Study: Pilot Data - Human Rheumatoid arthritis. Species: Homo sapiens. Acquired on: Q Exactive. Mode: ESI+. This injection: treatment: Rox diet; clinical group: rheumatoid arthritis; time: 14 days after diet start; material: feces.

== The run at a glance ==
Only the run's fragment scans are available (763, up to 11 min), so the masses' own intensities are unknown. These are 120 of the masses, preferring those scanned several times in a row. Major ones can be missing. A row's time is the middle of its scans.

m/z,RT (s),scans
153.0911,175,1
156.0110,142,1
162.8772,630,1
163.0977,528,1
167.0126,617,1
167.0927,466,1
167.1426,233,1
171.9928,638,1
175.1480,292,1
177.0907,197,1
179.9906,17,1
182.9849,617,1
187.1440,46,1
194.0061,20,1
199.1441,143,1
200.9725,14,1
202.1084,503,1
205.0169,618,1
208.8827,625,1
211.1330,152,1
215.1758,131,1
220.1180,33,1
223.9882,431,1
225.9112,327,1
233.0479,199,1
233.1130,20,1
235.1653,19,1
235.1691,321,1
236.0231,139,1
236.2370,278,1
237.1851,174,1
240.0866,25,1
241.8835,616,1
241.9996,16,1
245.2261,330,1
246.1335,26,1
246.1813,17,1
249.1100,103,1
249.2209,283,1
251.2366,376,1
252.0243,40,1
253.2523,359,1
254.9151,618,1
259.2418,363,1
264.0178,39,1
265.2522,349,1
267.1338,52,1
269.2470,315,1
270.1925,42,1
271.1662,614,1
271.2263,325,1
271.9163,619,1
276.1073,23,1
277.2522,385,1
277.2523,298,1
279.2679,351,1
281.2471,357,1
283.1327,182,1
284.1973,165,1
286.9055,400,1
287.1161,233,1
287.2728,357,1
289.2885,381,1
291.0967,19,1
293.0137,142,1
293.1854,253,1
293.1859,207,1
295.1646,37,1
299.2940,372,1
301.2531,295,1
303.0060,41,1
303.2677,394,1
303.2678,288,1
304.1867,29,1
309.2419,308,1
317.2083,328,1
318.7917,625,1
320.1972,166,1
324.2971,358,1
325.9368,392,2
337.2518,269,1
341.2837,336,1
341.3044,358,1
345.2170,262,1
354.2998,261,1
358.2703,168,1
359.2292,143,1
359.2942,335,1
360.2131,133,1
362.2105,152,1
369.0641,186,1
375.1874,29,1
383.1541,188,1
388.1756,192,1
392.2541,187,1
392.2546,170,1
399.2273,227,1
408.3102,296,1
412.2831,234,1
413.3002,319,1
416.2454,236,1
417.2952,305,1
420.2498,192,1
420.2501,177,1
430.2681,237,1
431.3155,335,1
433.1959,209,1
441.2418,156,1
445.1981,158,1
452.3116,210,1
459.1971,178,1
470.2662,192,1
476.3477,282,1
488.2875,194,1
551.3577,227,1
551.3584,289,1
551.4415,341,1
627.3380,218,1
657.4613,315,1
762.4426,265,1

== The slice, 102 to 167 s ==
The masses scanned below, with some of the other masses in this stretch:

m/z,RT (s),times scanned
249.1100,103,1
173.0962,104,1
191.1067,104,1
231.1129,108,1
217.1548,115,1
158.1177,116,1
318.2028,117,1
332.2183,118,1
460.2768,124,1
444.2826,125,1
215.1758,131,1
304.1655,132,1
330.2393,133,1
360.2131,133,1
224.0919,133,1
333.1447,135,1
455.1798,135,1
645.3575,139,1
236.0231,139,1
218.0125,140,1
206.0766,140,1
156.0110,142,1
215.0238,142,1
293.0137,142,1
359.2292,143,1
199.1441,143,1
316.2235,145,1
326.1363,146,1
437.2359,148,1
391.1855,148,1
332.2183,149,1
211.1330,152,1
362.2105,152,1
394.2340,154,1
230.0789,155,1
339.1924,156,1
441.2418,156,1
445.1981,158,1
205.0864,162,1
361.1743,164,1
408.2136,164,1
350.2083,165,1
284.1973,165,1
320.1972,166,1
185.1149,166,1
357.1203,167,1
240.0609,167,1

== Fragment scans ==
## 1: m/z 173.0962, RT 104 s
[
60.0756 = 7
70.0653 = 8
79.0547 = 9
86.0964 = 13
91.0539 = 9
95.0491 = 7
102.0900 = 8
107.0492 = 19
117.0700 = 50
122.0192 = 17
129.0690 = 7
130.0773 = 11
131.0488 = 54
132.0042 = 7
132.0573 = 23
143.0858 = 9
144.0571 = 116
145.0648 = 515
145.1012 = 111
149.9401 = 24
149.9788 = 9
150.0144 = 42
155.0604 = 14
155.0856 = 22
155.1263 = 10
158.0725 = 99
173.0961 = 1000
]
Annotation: Composition C12H13O+; not identified further. (p = 1.00).
Peaks: 117.0700 C9H9+; 131.0488 C9H7O+; 144.0571 C10H8O+•; 145.0648 C10H9O+; 145.1012 C11H13+; 155.0856 C12H11+; 158.0725 C11H10O+•; 173.0961 C12H13O+ (precursor)

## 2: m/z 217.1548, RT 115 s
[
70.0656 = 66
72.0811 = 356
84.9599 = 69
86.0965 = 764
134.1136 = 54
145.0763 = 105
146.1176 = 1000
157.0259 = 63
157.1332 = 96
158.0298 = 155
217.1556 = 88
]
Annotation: Likely formula C10H20N2O3 ([M+H]+, ion C10H21N2O3+). (p = 0.97). Class: Carboxylic acids and derivatives.
Peaks: 70.0656 C4H8N+; 72.0811 C4H10N+; 86.0965 C5H12N+; 146.1176 C7H16NO2+; 157.1332 C8H17N2O+; 217.1556 C10H21N2O3+ (precursor)

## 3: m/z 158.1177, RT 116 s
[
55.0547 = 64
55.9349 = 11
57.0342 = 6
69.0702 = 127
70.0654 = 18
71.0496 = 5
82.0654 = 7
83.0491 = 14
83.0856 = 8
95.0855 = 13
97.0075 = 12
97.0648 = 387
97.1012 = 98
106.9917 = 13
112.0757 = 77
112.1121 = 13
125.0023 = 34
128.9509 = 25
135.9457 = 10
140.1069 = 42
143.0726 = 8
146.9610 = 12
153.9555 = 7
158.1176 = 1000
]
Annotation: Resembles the [M+H]+ spectrum of 1-(2-Hydroxyethyl)pyrrolidin-2-one (O=C1CCCN1CCO, m/z 130.0863); the precursor differs by +C2H4. So [M+H]+ of C8H15NO2. The formula is firmer than the structure.
Peaks: 69.0702 C5H9+; 70.0654 C4H8N+; 82.0654 C5H8N+; 95.0855 C7H11+; 97.0648 C6H9O+; 97.1012 C7H13+; 112.0757 C6H10NO+; 112.1121 C7H14N+; 140.1069 C8H14NO+; 158.1176 C8H16NO2+ (precursor)

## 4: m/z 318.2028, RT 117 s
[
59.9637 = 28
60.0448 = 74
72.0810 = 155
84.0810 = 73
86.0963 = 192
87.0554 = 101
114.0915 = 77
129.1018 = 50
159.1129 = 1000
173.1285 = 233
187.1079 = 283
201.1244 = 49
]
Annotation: Likely formula C14H27N3O5 ([M+H]+, ion C14H28N3O5+). (p = 0.98).
Candidates for C14H27N3O5 [M+H]+, with the chance of each: Ser-Val-Leu, CC(C)CC(NC(=O)C(NC(=O)C(N)CO)C(C)C)C(=O)O, p=15%; Ser-Val-Ile, CCC(C)C(NC(=O)C(NC(=O)C(N)CO)C(C)C)C(=O)O, p=12%; something else, p=73%
Peaks: 60.0448 C2H6NO+; 72.0810 C4H10N+; 84.0810 C5H10N+; 86.0963 C5H12N+; 87.0554 C3H7N2O+; 114.0915 C6H12NO+; 129.1018 C6H13N2O+; 159.1129 C7H15N2O2+; 173.1285 C8H17N2O2+; 187.1079 C8H15N2O3+

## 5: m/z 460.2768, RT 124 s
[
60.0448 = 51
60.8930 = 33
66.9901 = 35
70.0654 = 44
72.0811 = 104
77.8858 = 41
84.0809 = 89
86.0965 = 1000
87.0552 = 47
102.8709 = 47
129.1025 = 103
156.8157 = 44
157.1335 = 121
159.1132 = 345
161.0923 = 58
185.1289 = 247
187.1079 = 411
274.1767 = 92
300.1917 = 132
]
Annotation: Likely formula C20H37N5O7 ([M+H]+, ion C20H38N5O7+). (p = 0.96). Class: Carboxylic acids and derivatives.
Candidates for C20H37N5O7 [M+H]+, with the chance of each: CCC(C)C(NC(=O)C(NC(=O)C(N)CO)C(C)C)C(=O)NC(C)C(=O)NC(C)C(=O)O (in silico), p=11%; something else, p=89%
Peaks: 60.0448 C2H6NO+; 70.0654 C4H8N+; 72.0811 C4H10N+; 84.0809 C5H10N+; 86.0965 C5H12N+; 87.0552 C3H7N2O+; 129.1025 C6H13N2O+; 157.1335 C8H17N2O+; 159.1132 C7H15N2O2+; 161.0923 C6H13N2O3+; 185.1289 C9H17N2O2+; 187.1079 C8H15N2O3+; 274.1767 C12H24N3O4+; 300.1917 C14H26N3O4+

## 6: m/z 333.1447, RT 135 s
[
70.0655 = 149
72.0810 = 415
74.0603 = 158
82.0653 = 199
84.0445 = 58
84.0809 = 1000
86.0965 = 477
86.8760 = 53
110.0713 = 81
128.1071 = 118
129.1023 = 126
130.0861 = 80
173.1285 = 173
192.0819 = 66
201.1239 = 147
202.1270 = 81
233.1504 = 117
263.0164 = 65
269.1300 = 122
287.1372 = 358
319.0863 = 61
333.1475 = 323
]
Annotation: Mass differences fit CH2O2 + H2O to 269.1300. Fragments with one fitting formula: 130.0861 C6H12NO2+, 129.1023 C6H13N2O+, 128.1071 C7H14NO+, 110.0713 C5H8N3+, 86.0965 C5H12N+, 84.0809 C5H10N+, 84.0445 C4H6NO+, 82.0653 C5H8N+, 74.0603 C3H8NO+, 72.0810 C4H10N+, 70.0655 C4H8N+. Formula: undetermined. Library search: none.

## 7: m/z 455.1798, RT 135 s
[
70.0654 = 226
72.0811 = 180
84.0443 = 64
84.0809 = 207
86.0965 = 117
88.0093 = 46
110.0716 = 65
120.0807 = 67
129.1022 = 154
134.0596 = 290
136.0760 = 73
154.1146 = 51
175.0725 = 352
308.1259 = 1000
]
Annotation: [M+H]+ of C20H22N8O5; best candidate, uncertain: Methotrexate, CN(Cc1cnc2nc(=N)[nH]c(N)c2n1)c1ccc(C(=O)NC(CCC(=O)O)C(=O)O)cc1. (p = 0.65). Class: Carboxylic acids and derivatives.
Candidates for C20H22N8O5 [M+H]+, with the chance of each: Methotrexate, CN(Cc1cnc2nc(=N)[nH]c(N)c2n1)c1ccc(C(=O)NC(CCC(=O)O)C(=O)O)cc1, p=65%; CNc1cc(Cc2cnc3nc(N)nc(N)c3n2)ccc1C(=O)NC(CCC(=O)O)C(=O)O, p=3%; CN(Cc1cnc2c(N)nc(N)nc2n1)c1ccc(C(=O)NC(CCC(=O)O)C(=O)O)cc1, p=3%; something else, p=29%
Peaks: 70.0654 C4H8N+; 72.0811 C4H10N+; 84.0443 C4H6NO+; 84.0809 C5H10N+; 86.0965 C5H12N+; 110.0716 C5H8N3+; 120.0807 C8H10N+; 129.1022 C6H13N2O+; 134.0596 C8H8NO+; 136.0760 C8H10NO+; 175.0725 C7H7N6+; 308.1259 C15H14N7O+

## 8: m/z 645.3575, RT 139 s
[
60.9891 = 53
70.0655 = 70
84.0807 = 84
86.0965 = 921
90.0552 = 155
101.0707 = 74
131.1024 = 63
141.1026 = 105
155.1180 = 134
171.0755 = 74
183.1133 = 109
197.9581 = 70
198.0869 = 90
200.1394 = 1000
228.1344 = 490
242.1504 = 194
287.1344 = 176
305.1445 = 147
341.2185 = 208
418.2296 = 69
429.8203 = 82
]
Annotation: Fragments with one fitting formula: 155.1180 C8H15N2O+, 141.1026 C7H13N2O+, 101.0707 C4H9N2O+, 90.0552 C3H8NO2+, 86.0965 C5H12N+, 84.0807 C5H10N+, 70.0655 C4H8N+. Formula: undetermined. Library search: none.

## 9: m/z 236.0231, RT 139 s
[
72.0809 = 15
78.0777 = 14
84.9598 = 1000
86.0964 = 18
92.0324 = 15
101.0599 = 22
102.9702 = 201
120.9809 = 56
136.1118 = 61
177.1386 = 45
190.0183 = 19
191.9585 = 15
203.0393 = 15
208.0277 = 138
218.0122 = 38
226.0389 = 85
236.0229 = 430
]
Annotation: Reads as calcium adduct ion (CaC9H10NO4+). (p = 0.57)

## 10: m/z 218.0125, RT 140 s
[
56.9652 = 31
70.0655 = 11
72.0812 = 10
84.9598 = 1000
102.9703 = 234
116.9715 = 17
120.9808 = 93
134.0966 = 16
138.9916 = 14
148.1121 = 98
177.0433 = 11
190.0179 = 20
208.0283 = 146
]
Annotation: Likely inorganic or metal-containing ion. (p = 0.80)

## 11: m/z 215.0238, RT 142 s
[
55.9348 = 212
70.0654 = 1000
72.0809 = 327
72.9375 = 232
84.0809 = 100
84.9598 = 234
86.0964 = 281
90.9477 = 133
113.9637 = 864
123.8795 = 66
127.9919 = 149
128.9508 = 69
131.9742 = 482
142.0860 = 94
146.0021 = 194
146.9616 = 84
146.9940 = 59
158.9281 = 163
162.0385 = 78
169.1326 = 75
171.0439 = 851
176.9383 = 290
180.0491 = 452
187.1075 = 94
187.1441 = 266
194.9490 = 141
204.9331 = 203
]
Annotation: Reads as iron adduct ion (FeC7H13NO3+). (p = 0.92)

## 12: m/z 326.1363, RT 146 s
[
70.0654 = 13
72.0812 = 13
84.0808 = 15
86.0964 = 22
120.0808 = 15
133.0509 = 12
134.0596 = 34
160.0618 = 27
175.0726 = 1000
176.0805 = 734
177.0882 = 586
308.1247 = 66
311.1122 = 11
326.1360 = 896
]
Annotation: Likely CN(Cc1cnc2nc(N)nc(N)c2n1)c1ccc(C(=O)O)cc1 (C15H15N7O2, [M+H]+). (p = 0.74). Class: Pteridines and derivatives.
Candidates for C15H15N7O2 [M+H]+, with the chance of each: CN(Cc1cnc2nc(N)nc(N)c2n1)c1ccc(C(=O)O)cc1, p=74%; something else, p=26%
Peaks: 175.0726 C7H7N6+; 176.0805 C7H8N6+•; 177.0882 C7H9N6+; 308.1247 C15H14N7O+; 326.1360 C15H16N7O2+ (precursor)

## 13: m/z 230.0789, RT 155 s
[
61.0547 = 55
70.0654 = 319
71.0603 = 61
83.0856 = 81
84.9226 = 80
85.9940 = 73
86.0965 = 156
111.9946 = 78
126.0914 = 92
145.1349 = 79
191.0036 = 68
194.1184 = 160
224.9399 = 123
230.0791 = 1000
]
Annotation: Fragments with one fitting formula: 126.0914 C7H12NO+, 86.0965 C5H12N+, 83.0856 C6H11+, 71.0603 C3H7N2+, 70.0654 C4H8N+. Formula: undetermined. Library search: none.

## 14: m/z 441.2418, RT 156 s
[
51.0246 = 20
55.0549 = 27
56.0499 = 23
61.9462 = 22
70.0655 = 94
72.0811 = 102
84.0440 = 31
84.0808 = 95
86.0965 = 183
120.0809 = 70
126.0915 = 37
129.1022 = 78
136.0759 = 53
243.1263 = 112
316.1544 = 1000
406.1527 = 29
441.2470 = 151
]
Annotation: Fragments with one fitting formula: 136.0759 C8H10NO+, 129.1022 C6H13N2O+, 120.0809 C8H10N+, 86.0965 C5H12N+, 84.0808 C5H10N+, 72.0811 C4H10N+, 70.0655 C4H8N+. Formula: undetermined. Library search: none.

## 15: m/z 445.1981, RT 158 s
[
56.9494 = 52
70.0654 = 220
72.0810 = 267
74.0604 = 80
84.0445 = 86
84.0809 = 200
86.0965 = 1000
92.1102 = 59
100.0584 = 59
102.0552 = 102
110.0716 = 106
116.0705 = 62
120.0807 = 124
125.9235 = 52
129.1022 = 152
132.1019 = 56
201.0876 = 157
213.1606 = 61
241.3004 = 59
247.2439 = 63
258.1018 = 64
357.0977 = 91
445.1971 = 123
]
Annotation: Fragments with one fitting formula: 132.1019 C6H14NO2+, 129.1022 C6H13N2O+, 120.0807 C8H10N+, 116.0705 C5H10NO2+, 110.0716 C5H8N3+, 102.0552 C4H8NO2+, 86.0965 C5H12N+, 84.0809 C5H10N+, 84.0445 C4H6NO+, 74.0604 C3H8NO+, 72.0810 C4H10N+, 70.0654 C4H8N+. Ranked ion formulas (unconfirmed): C24H25N6O3+, score 0.22. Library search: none.

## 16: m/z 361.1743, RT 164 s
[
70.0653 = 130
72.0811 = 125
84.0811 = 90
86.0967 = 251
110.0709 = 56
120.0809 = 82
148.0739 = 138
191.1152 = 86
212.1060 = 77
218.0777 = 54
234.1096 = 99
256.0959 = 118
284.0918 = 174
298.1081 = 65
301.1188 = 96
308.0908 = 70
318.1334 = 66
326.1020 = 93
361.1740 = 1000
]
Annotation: Fragments with one fitting formula: 120.0809 C8H10N+, 110.0709 C5H8N3+, 86.0967 C5H12N+, 84.0811 C5H10N+, 72.0811 C4H10N+, 70.0653 C4H8N+. Formula: undetermined. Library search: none.

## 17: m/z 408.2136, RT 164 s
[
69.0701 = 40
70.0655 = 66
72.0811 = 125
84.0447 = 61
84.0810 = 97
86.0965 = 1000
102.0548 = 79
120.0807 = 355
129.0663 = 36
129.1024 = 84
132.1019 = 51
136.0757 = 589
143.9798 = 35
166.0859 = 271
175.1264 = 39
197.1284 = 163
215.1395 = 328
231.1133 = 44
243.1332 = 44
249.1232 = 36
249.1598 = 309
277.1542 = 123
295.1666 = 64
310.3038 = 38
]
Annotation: Likely formula C20H29N3O6 ([M+H]+, ion C20H30N3O6+). (p = 0.98).
Candidates for C20H29N3O6 [M+H]+, with the chance of each: Glu-Leu-Phe, CC(C)CC(NC(=O)C(N)CCC(=O)O)C(=O)NC(Cc1ccccc1)C(=O)O, p=8%; Glu-Ile-Phe, CCC(C)C(NC(=O)C(N)CCC(=O)O)C(=O)NC(Cc1ccccc1)C(=O)O, p=3%; something else, p=89%
Peaks: 69.0701 C5H9+; 70.0655 C4H8N+; 72.0811 C4H10N+; 84.0447 C4H6NO+; 84.0810 C5H10N+; 86.0965 C5H12N+; 102.0548 C4H8NO2+; 120.0807 C8H10N+; 129.1024 C6H13N2O+; 132.1019 C6H14NO2+; 136.0757 C8H10NO+; 166.0859 C9H12NO2+; 197.1284 C10H17N2O2+; 215.1395 C10H19N2O3+; 231.1133 C13H15N2O2+; 243.1332 C11H19N2O4+; 249.1598 C14H21N2O2+; 277.1542 C15H21N2O3+

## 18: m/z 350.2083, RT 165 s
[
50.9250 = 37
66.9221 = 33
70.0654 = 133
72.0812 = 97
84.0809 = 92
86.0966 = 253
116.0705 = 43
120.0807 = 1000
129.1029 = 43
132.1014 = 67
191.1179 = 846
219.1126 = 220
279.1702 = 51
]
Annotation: Likely formula C18H27N3O4 ([M+H]+, ion C18H28N3O4+). (p = 0.97).
Candidates for C18H27N3O4 [M+H]+, with the chance of each: Ala-Phe-Leu, CC(C)CC(NC(=O)C(Cc1ccccc1)NC(=O)C(C)N)C(=O)O, p=16%; Ala-Phe-Ile, CCC(C)C(NC(=O)C(Cc1ccccc1)NC(=O)C(C)N)C(=O)O, p=12%; something else, p=72%
Peaks: 70.0654 C4H8N+; 72.0812 C4H10N+; 84.0809 C5H10N+; 86.0966 C5H12N+; 116.0705 C5H10NO2+; 120.0807 C8H10N+; 129.1029 C6H13N2O+; 132.1014 C6H14NO2+; 191.1179 C11H15N2O+; 219.1126 C12H15N2O2+; 279.1702 C15H23N2O3+

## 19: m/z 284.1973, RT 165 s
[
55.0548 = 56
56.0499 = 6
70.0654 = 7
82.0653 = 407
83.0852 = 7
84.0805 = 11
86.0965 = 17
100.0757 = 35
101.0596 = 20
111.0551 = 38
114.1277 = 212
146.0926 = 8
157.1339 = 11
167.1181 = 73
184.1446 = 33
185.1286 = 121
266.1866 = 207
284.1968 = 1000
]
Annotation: Best ion formula, uncertain: C14H26N3O3+. (p = 0.66).
Peaks: 55.0548 C4H7+; 82.0653 C5H8N+; 86.0965 C5H12N+; 100.0757 C5H10NO+; 101.0596 C5H9O2+; 111.0551 C5H7N2O+; 114.1277 C7H16N+; 167.1181 C9H15N2O+; 184.1446 C9H18N3O+; 185.1286 C9H17N2O2+; 266.1866 C14H24N3O2+; 284.1968 C14H26N3O3+ (precursor)

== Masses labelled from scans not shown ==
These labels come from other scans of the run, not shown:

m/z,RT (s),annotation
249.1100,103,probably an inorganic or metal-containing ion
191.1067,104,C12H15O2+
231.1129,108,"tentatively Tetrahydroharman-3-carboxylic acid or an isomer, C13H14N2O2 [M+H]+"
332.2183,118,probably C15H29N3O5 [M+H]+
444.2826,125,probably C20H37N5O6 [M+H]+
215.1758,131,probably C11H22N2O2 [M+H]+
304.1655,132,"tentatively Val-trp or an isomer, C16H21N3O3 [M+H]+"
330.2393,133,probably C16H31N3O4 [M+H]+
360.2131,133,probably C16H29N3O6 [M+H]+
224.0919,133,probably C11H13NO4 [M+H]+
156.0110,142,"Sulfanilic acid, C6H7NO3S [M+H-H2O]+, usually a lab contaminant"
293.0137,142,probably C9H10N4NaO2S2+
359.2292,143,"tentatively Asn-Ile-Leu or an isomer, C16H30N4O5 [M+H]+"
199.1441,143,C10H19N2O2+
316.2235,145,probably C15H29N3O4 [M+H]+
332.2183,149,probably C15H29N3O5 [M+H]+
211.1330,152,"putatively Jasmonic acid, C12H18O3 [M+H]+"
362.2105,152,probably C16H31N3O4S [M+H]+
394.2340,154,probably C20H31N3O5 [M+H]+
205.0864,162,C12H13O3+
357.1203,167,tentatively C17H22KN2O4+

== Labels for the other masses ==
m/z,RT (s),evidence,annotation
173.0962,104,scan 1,C12H13O+
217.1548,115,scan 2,probably C10H20N2O3 [M+H]+
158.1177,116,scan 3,probably C8H15NO2 [M+H]+
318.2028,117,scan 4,probably C14H27N3O5 [M+H]+
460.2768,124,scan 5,probably C20H37N5O7 [M+H]+
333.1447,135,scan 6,no label
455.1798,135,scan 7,"tentatively Methotrexate, C20H22N8O5 [M+H]+"
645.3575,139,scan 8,no label
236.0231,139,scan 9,probably a calcium adduct ion
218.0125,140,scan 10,probably an inorganic or metal-containing ion
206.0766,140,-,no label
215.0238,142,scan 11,probably an iron adduct ion
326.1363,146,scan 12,"likely CN(Cc1cnc2nc(N)nc(N)c2n1)c1ccc(C(=O)O)cc1, C15H15N7O2 [M+H]+"
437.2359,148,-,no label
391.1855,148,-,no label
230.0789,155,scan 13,no label
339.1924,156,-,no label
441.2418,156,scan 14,no label
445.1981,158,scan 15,no label
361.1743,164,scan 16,no label
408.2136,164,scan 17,probably C20H29N3O6 [M+H]+
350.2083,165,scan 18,probably C18H27N3O4 [M+H]+
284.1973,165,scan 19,tentatively C14H26N3O3+
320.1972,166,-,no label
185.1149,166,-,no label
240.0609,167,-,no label